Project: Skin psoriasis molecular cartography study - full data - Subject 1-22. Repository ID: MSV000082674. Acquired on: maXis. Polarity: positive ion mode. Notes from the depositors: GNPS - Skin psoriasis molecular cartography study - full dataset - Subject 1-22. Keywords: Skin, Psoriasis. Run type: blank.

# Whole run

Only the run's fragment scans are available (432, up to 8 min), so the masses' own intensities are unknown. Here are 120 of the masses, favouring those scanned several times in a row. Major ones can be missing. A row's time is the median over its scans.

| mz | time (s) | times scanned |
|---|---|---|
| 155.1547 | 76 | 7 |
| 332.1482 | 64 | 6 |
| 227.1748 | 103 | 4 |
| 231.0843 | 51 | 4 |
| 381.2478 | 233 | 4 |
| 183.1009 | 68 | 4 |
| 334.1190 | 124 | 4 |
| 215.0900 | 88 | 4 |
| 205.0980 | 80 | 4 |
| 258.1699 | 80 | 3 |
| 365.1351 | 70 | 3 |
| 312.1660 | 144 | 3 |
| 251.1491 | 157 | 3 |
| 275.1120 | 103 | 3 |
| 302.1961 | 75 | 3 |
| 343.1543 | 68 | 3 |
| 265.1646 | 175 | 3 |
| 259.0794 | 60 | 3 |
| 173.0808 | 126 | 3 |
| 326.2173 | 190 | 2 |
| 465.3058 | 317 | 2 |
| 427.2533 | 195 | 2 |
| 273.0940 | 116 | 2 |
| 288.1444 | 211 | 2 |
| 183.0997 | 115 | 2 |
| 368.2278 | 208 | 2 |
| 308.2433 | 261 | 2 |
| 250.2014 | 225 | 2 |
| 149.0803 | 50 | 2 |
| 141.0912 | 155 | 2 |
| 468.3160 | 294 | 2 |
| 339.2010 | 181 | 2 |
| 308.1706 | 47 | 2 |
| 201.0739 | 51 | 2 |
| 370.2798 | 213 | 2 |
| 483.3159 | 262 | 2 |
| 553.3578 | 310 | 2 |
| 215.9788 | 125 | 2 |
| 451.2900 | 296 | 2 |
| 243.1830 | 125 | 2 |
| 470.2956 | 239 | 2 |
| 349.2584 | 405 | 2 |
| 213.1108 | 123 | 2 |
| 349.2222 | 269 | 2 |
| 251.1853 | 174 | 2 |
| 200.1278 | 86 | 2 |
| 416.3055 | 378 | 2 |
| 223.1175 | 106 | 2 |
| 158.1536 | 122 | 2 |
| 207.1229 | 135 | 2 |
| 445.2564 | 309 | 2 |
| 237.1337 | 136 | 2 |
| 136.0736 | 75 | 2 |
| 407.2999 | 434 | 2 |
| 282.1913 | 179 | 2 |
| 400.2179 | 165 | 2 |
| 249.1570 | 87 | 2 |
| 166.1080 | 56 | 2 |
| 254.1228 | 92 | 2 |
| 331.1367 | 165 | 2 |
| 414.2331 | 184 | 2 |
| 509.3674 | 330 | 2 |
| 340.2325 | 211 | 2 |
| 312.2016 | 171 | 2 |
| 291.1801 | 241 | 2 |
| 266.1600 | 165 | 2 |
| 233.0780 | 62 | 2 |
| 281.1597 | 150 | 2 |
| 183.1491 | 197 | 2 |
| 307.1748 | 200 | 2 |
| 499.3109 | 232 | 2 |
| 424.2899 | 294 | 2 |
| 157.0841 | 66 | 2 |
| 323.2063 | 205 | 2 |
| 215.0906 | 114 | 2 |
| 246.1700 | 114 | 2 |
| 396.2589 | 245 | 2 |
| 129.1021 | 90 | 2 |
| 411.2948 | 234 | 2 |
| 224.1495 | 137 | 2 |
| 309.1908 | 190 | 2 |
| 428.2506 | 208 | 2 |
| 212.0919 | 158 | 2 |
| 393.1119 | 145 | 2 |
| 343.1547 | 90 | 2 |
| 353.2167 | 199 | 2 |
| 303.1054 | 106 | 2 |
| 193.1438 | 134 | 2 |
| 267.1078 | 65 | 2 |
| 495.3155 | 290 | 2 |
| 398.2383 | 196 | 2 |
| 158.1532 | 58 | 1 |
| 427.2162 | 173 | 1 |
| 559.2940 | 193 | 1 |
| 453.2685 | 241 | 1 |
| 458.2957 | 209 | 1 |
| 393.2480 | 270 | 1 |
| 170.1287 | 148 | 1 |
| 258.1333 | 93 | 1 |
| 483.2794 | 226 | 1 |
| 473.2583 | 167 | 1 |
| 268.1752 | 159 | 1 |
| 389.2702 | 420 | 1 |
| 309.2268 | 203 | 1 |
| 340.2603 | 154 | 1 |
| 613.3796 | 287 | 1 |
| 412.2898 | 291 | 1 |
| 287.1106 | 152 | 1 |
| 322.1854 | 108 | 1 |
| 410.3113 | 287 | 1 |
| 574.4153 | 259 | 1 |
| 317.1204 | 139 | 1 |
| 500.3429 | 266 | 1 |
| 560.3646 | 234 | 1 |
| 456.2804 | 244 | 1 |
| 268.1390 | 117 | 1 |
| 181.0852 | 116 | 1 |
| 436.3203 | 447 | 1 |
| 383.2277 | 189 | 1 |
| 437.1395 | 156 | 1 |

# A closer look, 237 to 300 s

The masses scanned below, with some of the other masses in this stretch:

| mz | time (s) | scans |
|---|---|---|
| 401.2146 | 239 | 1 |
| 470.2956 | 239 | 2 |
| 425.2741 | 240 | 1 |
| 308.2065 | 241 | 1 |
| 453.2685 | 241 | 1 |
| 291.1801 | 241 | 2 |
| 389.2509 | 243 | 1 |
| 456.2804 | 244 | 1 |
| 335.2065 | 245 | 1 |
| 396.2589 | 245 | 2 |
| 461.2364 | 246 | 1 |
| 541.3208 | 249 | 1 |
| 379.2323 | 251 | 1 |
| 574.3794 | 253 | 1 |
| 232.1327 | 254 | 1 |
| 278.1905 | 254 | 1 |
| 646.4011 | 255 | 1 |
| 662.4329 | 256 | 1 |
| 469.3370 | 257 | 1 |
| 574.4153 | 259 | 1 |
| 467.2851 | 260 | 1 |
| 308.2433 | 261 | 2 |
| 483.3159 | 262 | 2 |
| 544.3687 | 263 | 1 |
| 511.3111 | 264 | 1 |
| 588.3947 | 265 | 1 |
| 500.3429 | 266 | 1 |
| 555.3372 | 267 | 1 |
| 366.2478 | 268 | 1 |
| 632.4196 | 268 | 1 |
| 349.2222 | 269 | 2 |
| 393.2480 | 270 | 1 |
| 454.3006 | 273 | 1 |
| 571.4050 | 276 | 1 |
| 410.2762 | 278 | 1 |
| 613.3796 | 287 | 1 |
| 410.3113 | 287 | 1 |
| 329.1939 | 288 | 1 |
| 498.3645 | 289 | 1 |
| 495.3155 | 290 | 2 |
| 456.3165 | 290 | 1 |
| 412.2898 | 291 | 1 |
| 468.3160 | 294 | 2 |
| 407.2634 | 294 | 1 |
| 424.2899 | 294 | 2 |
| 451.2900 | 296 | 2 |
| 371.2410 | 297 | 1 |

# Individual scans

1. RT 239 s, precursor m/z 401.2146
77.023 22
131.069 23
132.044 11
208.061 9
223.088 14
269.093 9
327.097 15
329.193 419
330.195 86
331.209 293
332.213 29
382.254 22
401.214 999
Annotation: Ion formula probably C18H34NaO8+.
Annotated peaks: m/z 401.214 C18H34NaO8+ (precursor); m/z 329.193 C15H30NaO6+; m/z 131.069 C6H11O3+; m/z 77.023 C2H5O3+

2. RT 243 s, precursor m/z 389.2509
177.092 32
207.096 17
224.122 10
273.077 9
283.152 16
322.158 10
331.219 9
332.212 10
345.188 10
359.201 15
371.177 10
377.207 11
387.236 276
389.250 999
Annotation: Ion formula probably C20H37O7+. May be an in-source fragment.

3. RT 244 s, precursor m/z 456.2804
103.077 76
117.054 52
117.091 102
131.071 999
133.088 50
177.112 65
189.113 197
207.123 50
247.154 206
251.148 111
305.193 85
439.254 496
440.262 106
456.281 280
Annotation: Neutral losses: NH3 to 439.254. Tentative formulas, best first: C20H42NO10+, score 0.81. If right, neutral C20H38O10, [M+NH4]+. Assuming C20H42NO10+: fragments: 439.254 C20H39O10+, 305.193 C15H29O6+, 251.148 C11H23O6+, 247.154 C12H23O5+, 207.123 C9H19O5+, 189.113 C9H17O4+, 177.112 C8H17O4+, 131.071 C6H11O3+, 117.091 C6H13O2+, 117.054 C5H9O3+.

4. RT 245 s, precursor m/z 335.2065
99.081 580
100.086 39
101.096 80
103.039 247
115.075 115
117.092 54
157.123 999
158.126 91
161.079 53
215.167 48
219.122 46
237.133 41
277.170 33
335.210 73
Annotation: Likely formula C16H30O7 ([M+H]+, ion C16H31O7+).
Annotated peaks: m/z 237.133 C10H21O6+; m/z 219.122 C10H19O5+; m/z 157.123 C9H17O2+; m/z 115.075 C6H11O2+; m/z 103.039 C4H7O3+; m/z 101.096 C6H13O+; m/z 99.081 C6H11O+

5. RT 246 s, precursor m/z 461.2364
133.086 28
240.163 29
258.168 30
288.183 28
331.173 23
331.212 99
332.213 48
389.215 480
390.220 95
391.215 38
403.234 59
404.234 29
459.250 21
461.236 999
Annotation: Ion formula probably C20H38NaO10+.
Annotated peaks: m/z 461.236 C20H38NaO10+ (precursor); m/z 403.234 C20H35O8+; m/z 331.212 C17H31O6+; m/z 133.086 C6H13O3+
Candidates for C20H38O10 [M+Na]+, with the chance of each: C=CCOCCOCCOCCOCCOCCOCCOCCOCCC(=O)O 0.47; none of these 0.53

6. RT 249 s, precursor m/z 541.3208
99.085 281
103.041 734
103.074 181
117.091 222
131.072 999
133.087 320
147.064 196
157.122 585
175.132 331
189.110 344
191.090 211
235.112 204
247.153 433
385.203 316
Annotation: Likely formula C25H48O12 ([M+H]+, ion C25H49O12+).

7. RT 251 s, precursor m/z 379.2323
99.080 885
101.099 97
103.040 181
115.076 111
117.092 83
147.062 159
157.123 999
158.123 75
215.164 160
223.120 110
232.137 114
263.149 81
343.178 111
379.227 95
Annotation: Likely formula C18H34O8 ([M+H]+, ion C18H35O8+).
Annotated peaks: m/z 263.149 C12H23O6+; m/z 215.164 C12H23O3+; m/z 157.123 C9H17O2+; m/z 117.092 C6H13O2+; m/z 115.076 C6H11O2+; m/z 99.080 C6H11O+

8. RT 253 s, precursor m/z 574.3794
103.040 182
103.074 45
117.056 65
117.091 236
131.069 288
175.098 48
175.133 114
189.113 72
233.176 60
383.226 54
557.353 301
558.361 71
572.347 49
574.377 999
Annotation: Neutral losses: NH3 to 557.353.

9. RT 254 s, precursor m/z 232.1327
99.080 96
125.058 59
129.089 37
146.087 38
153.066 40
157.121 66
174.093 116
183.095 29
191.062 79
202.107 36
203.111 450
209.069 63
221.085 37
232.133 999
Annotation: Ion formula probably C14H18NO2+.

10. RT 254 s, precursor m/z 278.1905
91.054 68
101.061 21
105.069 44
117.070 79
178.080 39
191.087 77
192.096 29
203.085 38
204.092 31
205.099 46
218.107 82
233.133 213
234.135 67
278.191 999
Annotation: Neutral losses: C2H7N to 233.133. By mass alone: 117.070 C9H9+, 91.054 C7H7+. Commonly read as 91.054 (benzyl or tropylium), though other structures fit.

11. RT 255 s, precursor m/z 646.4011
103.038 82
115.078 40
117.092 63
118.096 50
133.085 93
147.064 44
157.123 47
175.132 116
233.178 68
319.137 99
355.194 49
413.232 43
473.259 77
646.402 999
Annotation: By mass alone: 117.092 C6H13O2+, 103.038 C4H7O3+.

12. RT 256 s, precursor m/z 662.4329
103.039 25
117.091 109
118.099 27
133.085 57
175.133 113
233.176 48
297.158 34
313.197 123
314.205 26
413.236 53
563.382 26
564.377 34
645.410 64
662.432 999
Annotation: Ion formula probably C30H64NO14+. Another ion of the same compound would help confirm this.
Annotated peaks: m/z 662.432 C30H64NO14+ (precursor); m/z 564.377 C28H54NO10+; m/z 563.382 C29H55O10+; m/z 413.236 C18H37O10+; m/z 314.205 C24H26+•; m/z 297.158 C15H23NO5+•; m/z 233.176 C15H23NO+•; m/z 175.133 C9H19O3+; m/z 133.085 C6H13O3+; m/z 117.091 C6H13O2+; m/z 103.039 C4H7O3+

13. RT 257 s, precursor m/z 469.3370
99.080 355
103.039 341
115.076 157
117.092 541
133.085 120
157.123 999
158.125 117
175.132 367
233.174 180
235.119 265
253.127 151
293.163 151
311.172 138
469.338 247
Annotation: Likely formula C23H48O9 ([M+H]+, ion C23H49O9+).
Annotated peaks: m/z 469.338 C23H49O9+ (precursor); m/z 311.172 C13H27O8+; m/z 253.127 C10H21O7+; m/z 235.119 C10H19O6+; m/z 233.174 C12H25O4+; m/z 175.132 C9H19O3+; m/z 157.123 C9H17O2+; m/z 133.085 C6H13O3+; m/z 117.092 C6H13O2+; m/z 115.076 C6H11O2+; m/z 103.039 C4H7O3+; m/z 99.080 C6H11O+

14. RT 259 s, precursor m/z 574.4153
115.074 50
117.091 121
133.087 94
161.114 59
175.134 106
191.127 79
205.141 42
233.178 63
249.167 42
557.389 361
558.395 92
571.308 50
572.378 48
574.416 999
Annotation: Ion formula probably C27H60NO11+. This spectrum alone may not be enough to confirm it.
Annotated peaks: m/z 574.416 C27H60NO11+ (precursor); m/z 557.389 C27H57O11+; m/z 233.178 C15H23NO+•; m/z 191.127 C9H19O4+; m/z 175.134 C9H19O3+; m/z 133.087 C6H13O3+; m/z 117.091 C6H13O2+; m/z 115.074 C6H11O2+
Candidates for C27H56O11 [M+NH4]+, with the chance of each: CCCCCCCOCCOCCOCCOCCOCCOCCOCCOCCOCCOCCO 0.12; CCCCCCOCCOCCOCCOCCOCCOCCOCCOCCOCCOCCOC 0.03; none of these 0.85

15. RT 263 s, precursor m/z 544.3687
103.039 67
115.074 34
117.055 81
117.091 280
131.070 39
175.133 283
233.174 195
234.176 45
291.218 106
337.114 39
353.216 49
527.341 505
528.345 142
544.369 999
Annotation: Neutral losses: NH3 to 527.341. By mass alone: 117.055 C5H9O3+, 103.039 C4H7O3+.

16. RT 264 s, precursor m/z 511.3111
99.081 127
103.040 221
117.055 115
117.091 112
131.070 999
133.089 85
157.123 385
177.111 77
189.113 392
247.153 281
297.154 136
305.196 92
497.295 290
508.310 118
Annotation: Likely formula C24H46O11 ([M+H]+, ion C24H47O11+).
Annotated peaks: m/z 497.295 C23H45O11+; m/z 305.196 C15H29O6+; m/z 297.154 C12H25O8+; m/z 247.153 C12H23O5+; m/z 189.113 C9H17O4+; m/z 177.111 C8H17O4+; m/z 157.123 C9H17O2+; m/z 131.070 C6H11O3+; m/z 117.091 C6H13O2+; m/z 117.055 C5H9O3+; m/z 99.081 C6H11O+

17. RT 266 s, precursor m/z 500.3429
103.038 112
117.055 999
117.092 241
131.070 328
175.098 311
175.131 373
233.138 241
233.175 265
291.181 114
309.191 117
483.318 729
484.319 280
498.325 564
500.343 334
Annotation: Ion formula probably C23H50NO10+. Another ion of the same compound would help confirm this.
Annotated peaks: m/z 500.343 C23H50NO10+ (precursor); m/z 483.318 C23H47O10+; m/z 309.191 C14H29O7+; m/z 233.175 C12H25O4+; m/z 233.138 C11H21O5+; m/z 175.131 C9H19O3+; m/z 175.098 C8H15O4+; m/z 131.070 C6H11O3+; m/z 117.092 C6H13O2+; m/z 117.055 C5H9O3+; m/z 103.038 C4H7O3+

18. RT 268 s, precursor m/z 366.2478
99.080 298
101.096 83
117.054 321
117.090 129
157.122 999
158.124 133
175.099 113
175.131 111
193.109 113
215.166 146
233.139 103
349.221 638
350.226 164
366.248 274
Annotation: Likely formula C17H32O7 ([M+NH4]+, ion C17H36NO7+).
Annotated peaks: m/z 366.248 C17H36NO7+ (precursor); m/z 349.221 C17H33O7+; m/z 233.139 C11H21O5+; m/z 215.166 C15H21N+•; m/z 193.109 C11H15NO2+•; m/z 175.099 C11H13NO+•; m/z 157.122 C9H17O2+; m/z 117.090 C6H13O2+; m/z 117.054 C5H9O3+; m/z 101.096 C6H13O+; m/z 99.080 C6H11O+

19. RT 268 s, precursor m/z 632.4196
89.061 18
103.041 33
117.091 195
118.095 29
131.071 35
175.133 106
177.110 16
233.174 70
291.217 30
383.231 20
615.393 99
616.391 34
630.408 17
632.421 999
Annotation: Neutral losses: NH3 to 615.393. By mass alone: 89.061 C4H9O2+.

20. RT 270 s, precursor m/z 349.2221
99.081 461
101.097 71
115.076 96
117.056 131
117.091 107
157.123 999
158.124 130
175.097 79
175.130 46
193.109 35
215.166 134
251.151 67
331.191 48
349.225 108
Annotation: Comes out with scan 18, and the two masses fit one molecule, C17H32O7, as [M+NH4]+ there and [M+H]+ here. The ion is then C17H33O7+.
Annotated peaks: m/z 349.225 C17H33O7+ (precursor); m/z 175.097 C8H15O4+; m/z 157.123 C9H17O2+; m/z 117.091 C6H13O2+; m/z 117.056 C5H9O3+; m/z 115.076 C6H11O2+; m/z 101.097 C6H13O+; m/z 99.081 C6H11O+

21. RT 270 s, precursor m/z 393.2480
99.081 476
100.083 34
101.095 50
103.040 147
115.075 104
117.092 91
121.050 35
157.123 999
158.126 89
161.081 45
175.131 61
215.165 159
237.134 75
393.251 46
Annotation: Likely formula C19H36O8 ([M+H]+, ion C19H37O8+).
Annotated peaks: m/z 393.251 C19H37O8+ (precursor); m/z 237.134 C10H21O6+; m/z 215.165 C12H23O3+; m/z 161.081 C7H13O4+; m/z 157.123 C9H17O2+; m/z 117.092 C6H13O2+; m/z 115.075 C6H11O2+; m/z 103.040 C4H7O3+; m/z 101.095 C6H13O+; m/z 99.081 C6H11O+

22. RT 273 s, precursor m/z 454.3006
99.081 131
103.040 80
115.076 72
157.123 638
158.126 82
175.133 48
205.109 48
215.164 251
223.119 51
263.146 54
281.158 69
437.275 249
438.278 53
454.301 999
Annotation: Likely formula C21H40O9 ([M+NH4]+, ion C21H44NO9+).
Annotated peaks: m/z 454.301 C21H44NO9+ (precursor); m/z 437.275 C21H41O9+; m/z 281.158 C12H25O7+; m/z 223.119 C9H19O6+; m/z 215.164 C12H23O3+; m/z 175.133 C9H19O3+; m/z 157.123 C9H17O2+; m/z 115.076 C6H11O2+; m/z 103.040 C4H7O3+; m/z 99.081 C6H11O+

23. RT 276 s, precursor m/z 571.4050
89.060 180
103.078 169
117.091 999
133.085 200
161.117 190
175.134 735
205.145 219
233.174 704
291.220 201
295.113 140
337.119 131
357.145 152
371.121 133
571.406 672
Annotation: Likely formula C28H58O11 ([M+H]+, ion C28H59O11+).
Annotated peaks: m/z 571.406 C28H59O11+ (precursor); m/z 233.174 C12H25O4+; m/z 175.134 C9H19O3+; m/z 161.117 C8H17O3+; m/z 133.085 C6H13O3+; m/z 117.091 C6H13O2+; m/z 89.060 C4H9O2+

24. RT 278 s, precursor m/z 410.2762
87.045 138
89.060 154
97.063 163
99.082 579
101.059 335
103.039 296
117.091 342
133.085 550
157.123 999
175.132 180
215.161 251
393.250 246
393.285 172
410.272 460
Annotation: Neutral losses: NH3 to 393.250. By mass alone: 157.123 C9H17O2+, 103.039 C4H7O3+, 89.060 C4H9O2+, 87.045 C4H7O2+. Commonly read as 89.060 (polyethylene glycol unit), though other structures fit.

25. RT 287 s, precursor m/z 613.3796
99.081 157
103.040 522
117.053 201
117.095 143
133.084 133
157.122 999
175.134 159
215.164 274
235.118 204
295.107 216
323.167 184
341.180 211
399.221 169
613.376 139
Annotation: Likely formula C29H56O13 ([M+H]+, ion C29H57O13+). Likely class: Carboxylic acids and derivatives.
Annotated peaks: m/z 613.376 C29H57O13+ (precursor); m/z 399.221 C17H35O10+; m/z 341.180 C14H29O9+; m/z 323.167 C14H27O8+; m/z 235.118 C10H19O6+; m/z 215.164 C12H23O3+; m/z 157.122 C9H17O2+; m/z 99.081 C6H11O+

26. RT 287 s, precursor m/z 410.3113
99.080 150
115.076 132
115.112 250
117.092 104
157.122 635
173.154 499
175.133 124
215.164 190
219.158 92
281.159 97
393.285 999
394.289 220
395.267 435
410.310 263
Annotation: Likely formula C20H40O7 ([M+NH4]+, ion C20H44NO7+).
Annotated peaks: m/z 410.310 C20H44NO7+ (precursor); m/z 393.285 C20H41O7+; m/z 281.159 C12H25O7+; m/z 219.158 C11H23O4+; m/z 215.164 C12H23O3+; m/z 175.133 C9H19O3+; m/z 173.154 C10H21O2+; m/z 157.122 C9H17O2+; m/z 117.092 C6H13O2+; m/z 115.112 C7H15O+; m/z 115.076 C6H11O2+; m/z 99.080 C6H11O+

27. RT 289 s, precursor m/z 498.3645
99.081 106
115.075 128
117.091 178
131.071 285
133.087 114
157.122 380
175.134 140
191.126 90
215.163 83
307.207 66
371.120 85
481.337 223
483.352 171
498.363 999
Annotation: Neutral losses: NH3 to 481.337. By mass alone: 99.081 C6H11O+.

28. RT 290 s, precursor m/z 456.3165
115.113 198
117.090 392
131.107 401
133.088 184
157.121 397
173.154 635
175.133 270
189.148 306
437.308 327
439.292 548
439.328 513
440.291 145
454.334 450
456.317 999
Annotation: Neutral losses: NH3 to 439.292. By mass alone: 115.113 C7H15O+.

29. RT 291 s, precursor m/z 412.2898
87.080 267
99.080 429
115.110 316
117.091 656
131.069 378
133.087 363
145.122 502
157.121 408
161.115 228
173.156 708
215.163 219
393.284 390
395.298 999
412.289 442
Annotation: No confident match or formula.

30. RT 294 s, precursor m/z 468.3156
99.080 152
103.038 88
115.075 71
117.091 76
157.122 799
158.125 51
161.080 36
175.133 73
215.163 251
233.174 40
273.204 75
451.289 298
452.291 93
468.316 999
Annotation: Likely formula C22H42O9 ([M+NH4]+, ion C22H46NO9+).
Annotated peaks: m/z 468.316 C22H46NO9+ (precursor); m/z 451.289 C22H43O9+; m/z 273.204 C15H29O4+; m/z 233.174 C12H25O4+; m/z 215.163 C12H23O3+; m/z 175.133 C9H19O3+; m/z 161.080 C7H13O4+; m/z 157.122 C9H17O2+; m/z 117.091 C6H13O2+; m/z 115.075 C6H11O2+; m/z 103.038 C4H7O3+; m/z 99.080 C6H11O+

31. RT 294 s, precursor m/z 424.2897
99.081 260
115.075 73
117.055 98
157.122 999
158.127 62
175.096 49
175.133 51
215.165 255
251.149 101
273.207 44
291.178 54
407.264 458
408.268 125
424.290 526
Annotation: Likely formula C20H38O8 ([M+NH4]+, ion C20H42NO8+).
Annotated peaks: m/z 424.290 C20H42NO8+ (precursor); m/z 407.264 C20H39O8+; m/z 291.178 C14H27O6+; m/z 273.207 C15H29O4+; m/z 251.149 C11H23O6+; m/z 215.165 C12H23O3+; m/z 175.133 C9H19O3+; m/z 175.096 C8H15O4+; m/z 157.122 C9H17O2+; m/z 117.055 C5H9O3+; m/z 115.075 C6H11O2+; m/z 99.081 C6H11O+

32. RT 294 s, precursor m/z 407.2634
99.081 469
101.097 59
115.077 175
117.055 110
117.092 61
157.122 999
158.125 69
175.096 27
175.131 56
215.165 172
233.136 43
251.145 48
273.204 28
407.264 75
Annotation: Comes out with scan 31, and together they fit one molecule, C20H38O8, as [M+NH4]+ there and [M+H]+ here. The ion is then C20H39O8+.
Annotated peaks: m/z 407.264 C20H39O8+ (precursor); m/z 215.165 C12H23O3+; m/z 157.122 C9H17O2+; m/z 117.055 C5H9O3+; m/z 101.097 C6H13O+; m/z 99.081 C6H11O+

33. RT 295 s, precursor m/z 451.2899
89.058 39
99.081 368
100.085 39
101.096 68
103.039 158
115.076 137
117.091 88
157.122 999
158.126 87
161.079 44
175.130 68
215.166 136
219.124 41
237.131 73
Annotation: Comes out with scan 30, and together they fit one molecule, C22H42O9, as [M+NH4]+ there and [M+H]+ here. So this ion is probably C22H43O9+.
Annotated peaks: m/z 237.131 C10H21O6+; m/z 219.124 C10H19O5+; m/z 157.122 C9H17O2+; m/z 117.091 C6H13O2+; m/z 115.076 C6H11O2+; m/z 103.039 C4H7O3+; m/z 101.096 C6H13O+; m/z 99.081 C6H11O+

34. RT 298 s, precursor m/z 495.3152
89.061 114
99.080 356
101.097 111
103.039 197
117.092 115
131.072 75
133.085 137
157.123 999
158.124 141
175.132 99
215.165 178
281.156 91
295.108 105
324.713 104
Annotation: Likely formula C24H46O10 ([M+H]+, ion C24H47O10+).
Annotated peaks: m/z 215.165 C12H23O3+; m/z 175.132 C9H19O3+; m/z 157.123 C9H17O2+; m/z 133.085 C6H13O3+; m/z 117.092 C6H13O2+; m/z 103.039 C4H7O3+; m/z 101.097 C6H13O+; m/z 99.080 C6H11O+; m/z 89.061 C4H9O2+

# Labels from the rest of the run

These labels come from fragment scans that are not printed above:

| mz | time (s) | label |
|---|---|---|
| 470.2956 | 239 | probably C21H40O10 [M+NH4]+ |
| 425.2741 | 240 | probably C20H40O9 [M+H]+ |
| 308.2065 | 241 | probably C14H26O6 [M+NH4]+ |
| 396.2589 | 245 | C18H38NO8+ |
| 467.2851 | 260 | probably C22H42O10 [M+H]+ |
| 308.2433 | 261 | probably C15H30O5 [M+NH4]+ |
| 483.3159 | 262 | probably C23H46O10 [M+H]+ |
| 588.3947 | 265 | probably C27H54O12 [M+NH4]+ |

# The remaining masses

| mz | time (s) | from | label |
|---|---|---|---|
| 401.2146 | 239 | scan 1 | tentatively C18H34NaO8+ |
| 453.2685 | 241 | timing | probably [M+H]+ of the molecule that gives 470.2956 (C21H40O10) |
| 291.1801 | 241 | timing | probably [M+H]+ of the molecule that gives 308.2065 (C14H26O6) |
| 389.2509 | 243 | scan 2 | tentatively C20H37O7+ |
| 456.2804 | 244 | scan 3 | unassigned |
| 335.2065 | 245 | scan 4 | probably C16H30O7 [M+H]+ |
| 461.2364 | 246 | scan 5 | tentatively C20H38NaO10+ |
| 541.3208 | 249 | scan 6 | probably C25H48O12 [M+H]+ |
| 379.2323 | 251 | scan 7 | probably C18H34O8 [M+H]+ |
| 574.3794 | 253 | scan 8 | unassigned |
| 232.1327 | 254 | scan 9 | tentatively C14H18NO2+ |
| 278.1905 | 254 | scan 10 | unassigned |
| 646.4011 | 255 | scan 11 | unassigned |
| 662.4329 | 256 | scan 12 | tentatively C30H64NO14+ |
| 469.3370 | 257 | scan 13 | probably C23H48O9 [M+H]+ |
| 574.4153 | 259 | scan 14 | tentatively C27H60NO11+ |
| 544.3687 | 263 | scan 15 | unassigned |
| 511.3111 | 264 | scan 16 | probably C24H46O11 [M+H]+ |
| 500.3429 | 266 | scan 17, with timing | probably [M+NH4]+ of the molecule that gives 483.3159 (C23H46O10) |
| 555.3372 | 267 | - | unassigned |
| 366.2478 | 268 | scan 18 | probably C17H32O7 [M+NH4]+ |
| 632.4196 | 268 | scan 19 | unassigned |
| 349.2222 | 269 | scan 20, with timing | probably [M+H]+ of the molecule that gives 366.2478 (C17H32O7) |
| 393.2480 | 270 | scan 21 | probably C19H36O8 [M+H]+ |
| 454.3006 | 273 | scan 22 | probably C21H40O9 [M+NH4]+ |
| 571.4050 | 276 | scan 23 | probably C28H58O11 [M+H]+ |
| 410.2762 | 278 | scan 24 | unassigned |
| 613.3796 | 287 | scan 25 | probably C29H56O13 [M+H]+ |
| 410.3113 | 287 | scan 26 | probably C20H40O7 [M+NH4]+ |
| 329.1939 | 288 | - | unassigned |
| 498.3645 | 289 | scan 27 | unassigned |
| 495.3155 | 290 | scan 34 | probably C24H46O10 [M+H]+ |
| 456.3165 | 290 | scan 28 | unassigned |
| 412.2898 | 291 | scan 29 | unassigned |
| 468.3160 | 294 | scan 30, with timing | probably [M+NH4]+ of the molecule that gives 451.2900 (C22H42O9) |
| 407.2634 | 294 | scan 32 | probably C20H38O8 [M+H]+ |
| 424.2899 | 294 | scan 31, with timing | probably [M+NH4]+ of the molecule that gives 407.2634 (C20H38O8) |
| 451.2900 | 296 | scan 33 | probably C22H42O9 [M+H]+ |
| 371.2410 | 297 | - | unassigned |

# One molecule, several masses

- At 239 s, 2 masses probably come from one molecule, C21H40O10: 470.2956 [M+NH4]+ and 453.2685 [M+H]+.
- At 241 s, 2 masses probably come from one molecule, C14H26O6: 308.2065 [M+NH4]+ and 291.1801 [M+H]+.
- At 262 s, 2 masses probably come from one molecule, C23H46O10: 483.3159 [M+H]+ and 500.3429 [M+NH4]+.
- At 268 s, 2 masses probably come from one molecule, C17H32O7: 366.2478 [M+NH4]+ and 349.2222 [M+H]+.
- At 294 s, 2 masses probably come from one molecule, C20H38O8: 407.2634 [M+H]+ and 424.2899 [M+NH4]+.
- At 296 s, 2 masses probably come from one molecule, C22H42O9: 451.2900 [M+H]+ and 468.3160 [M+NH4]+.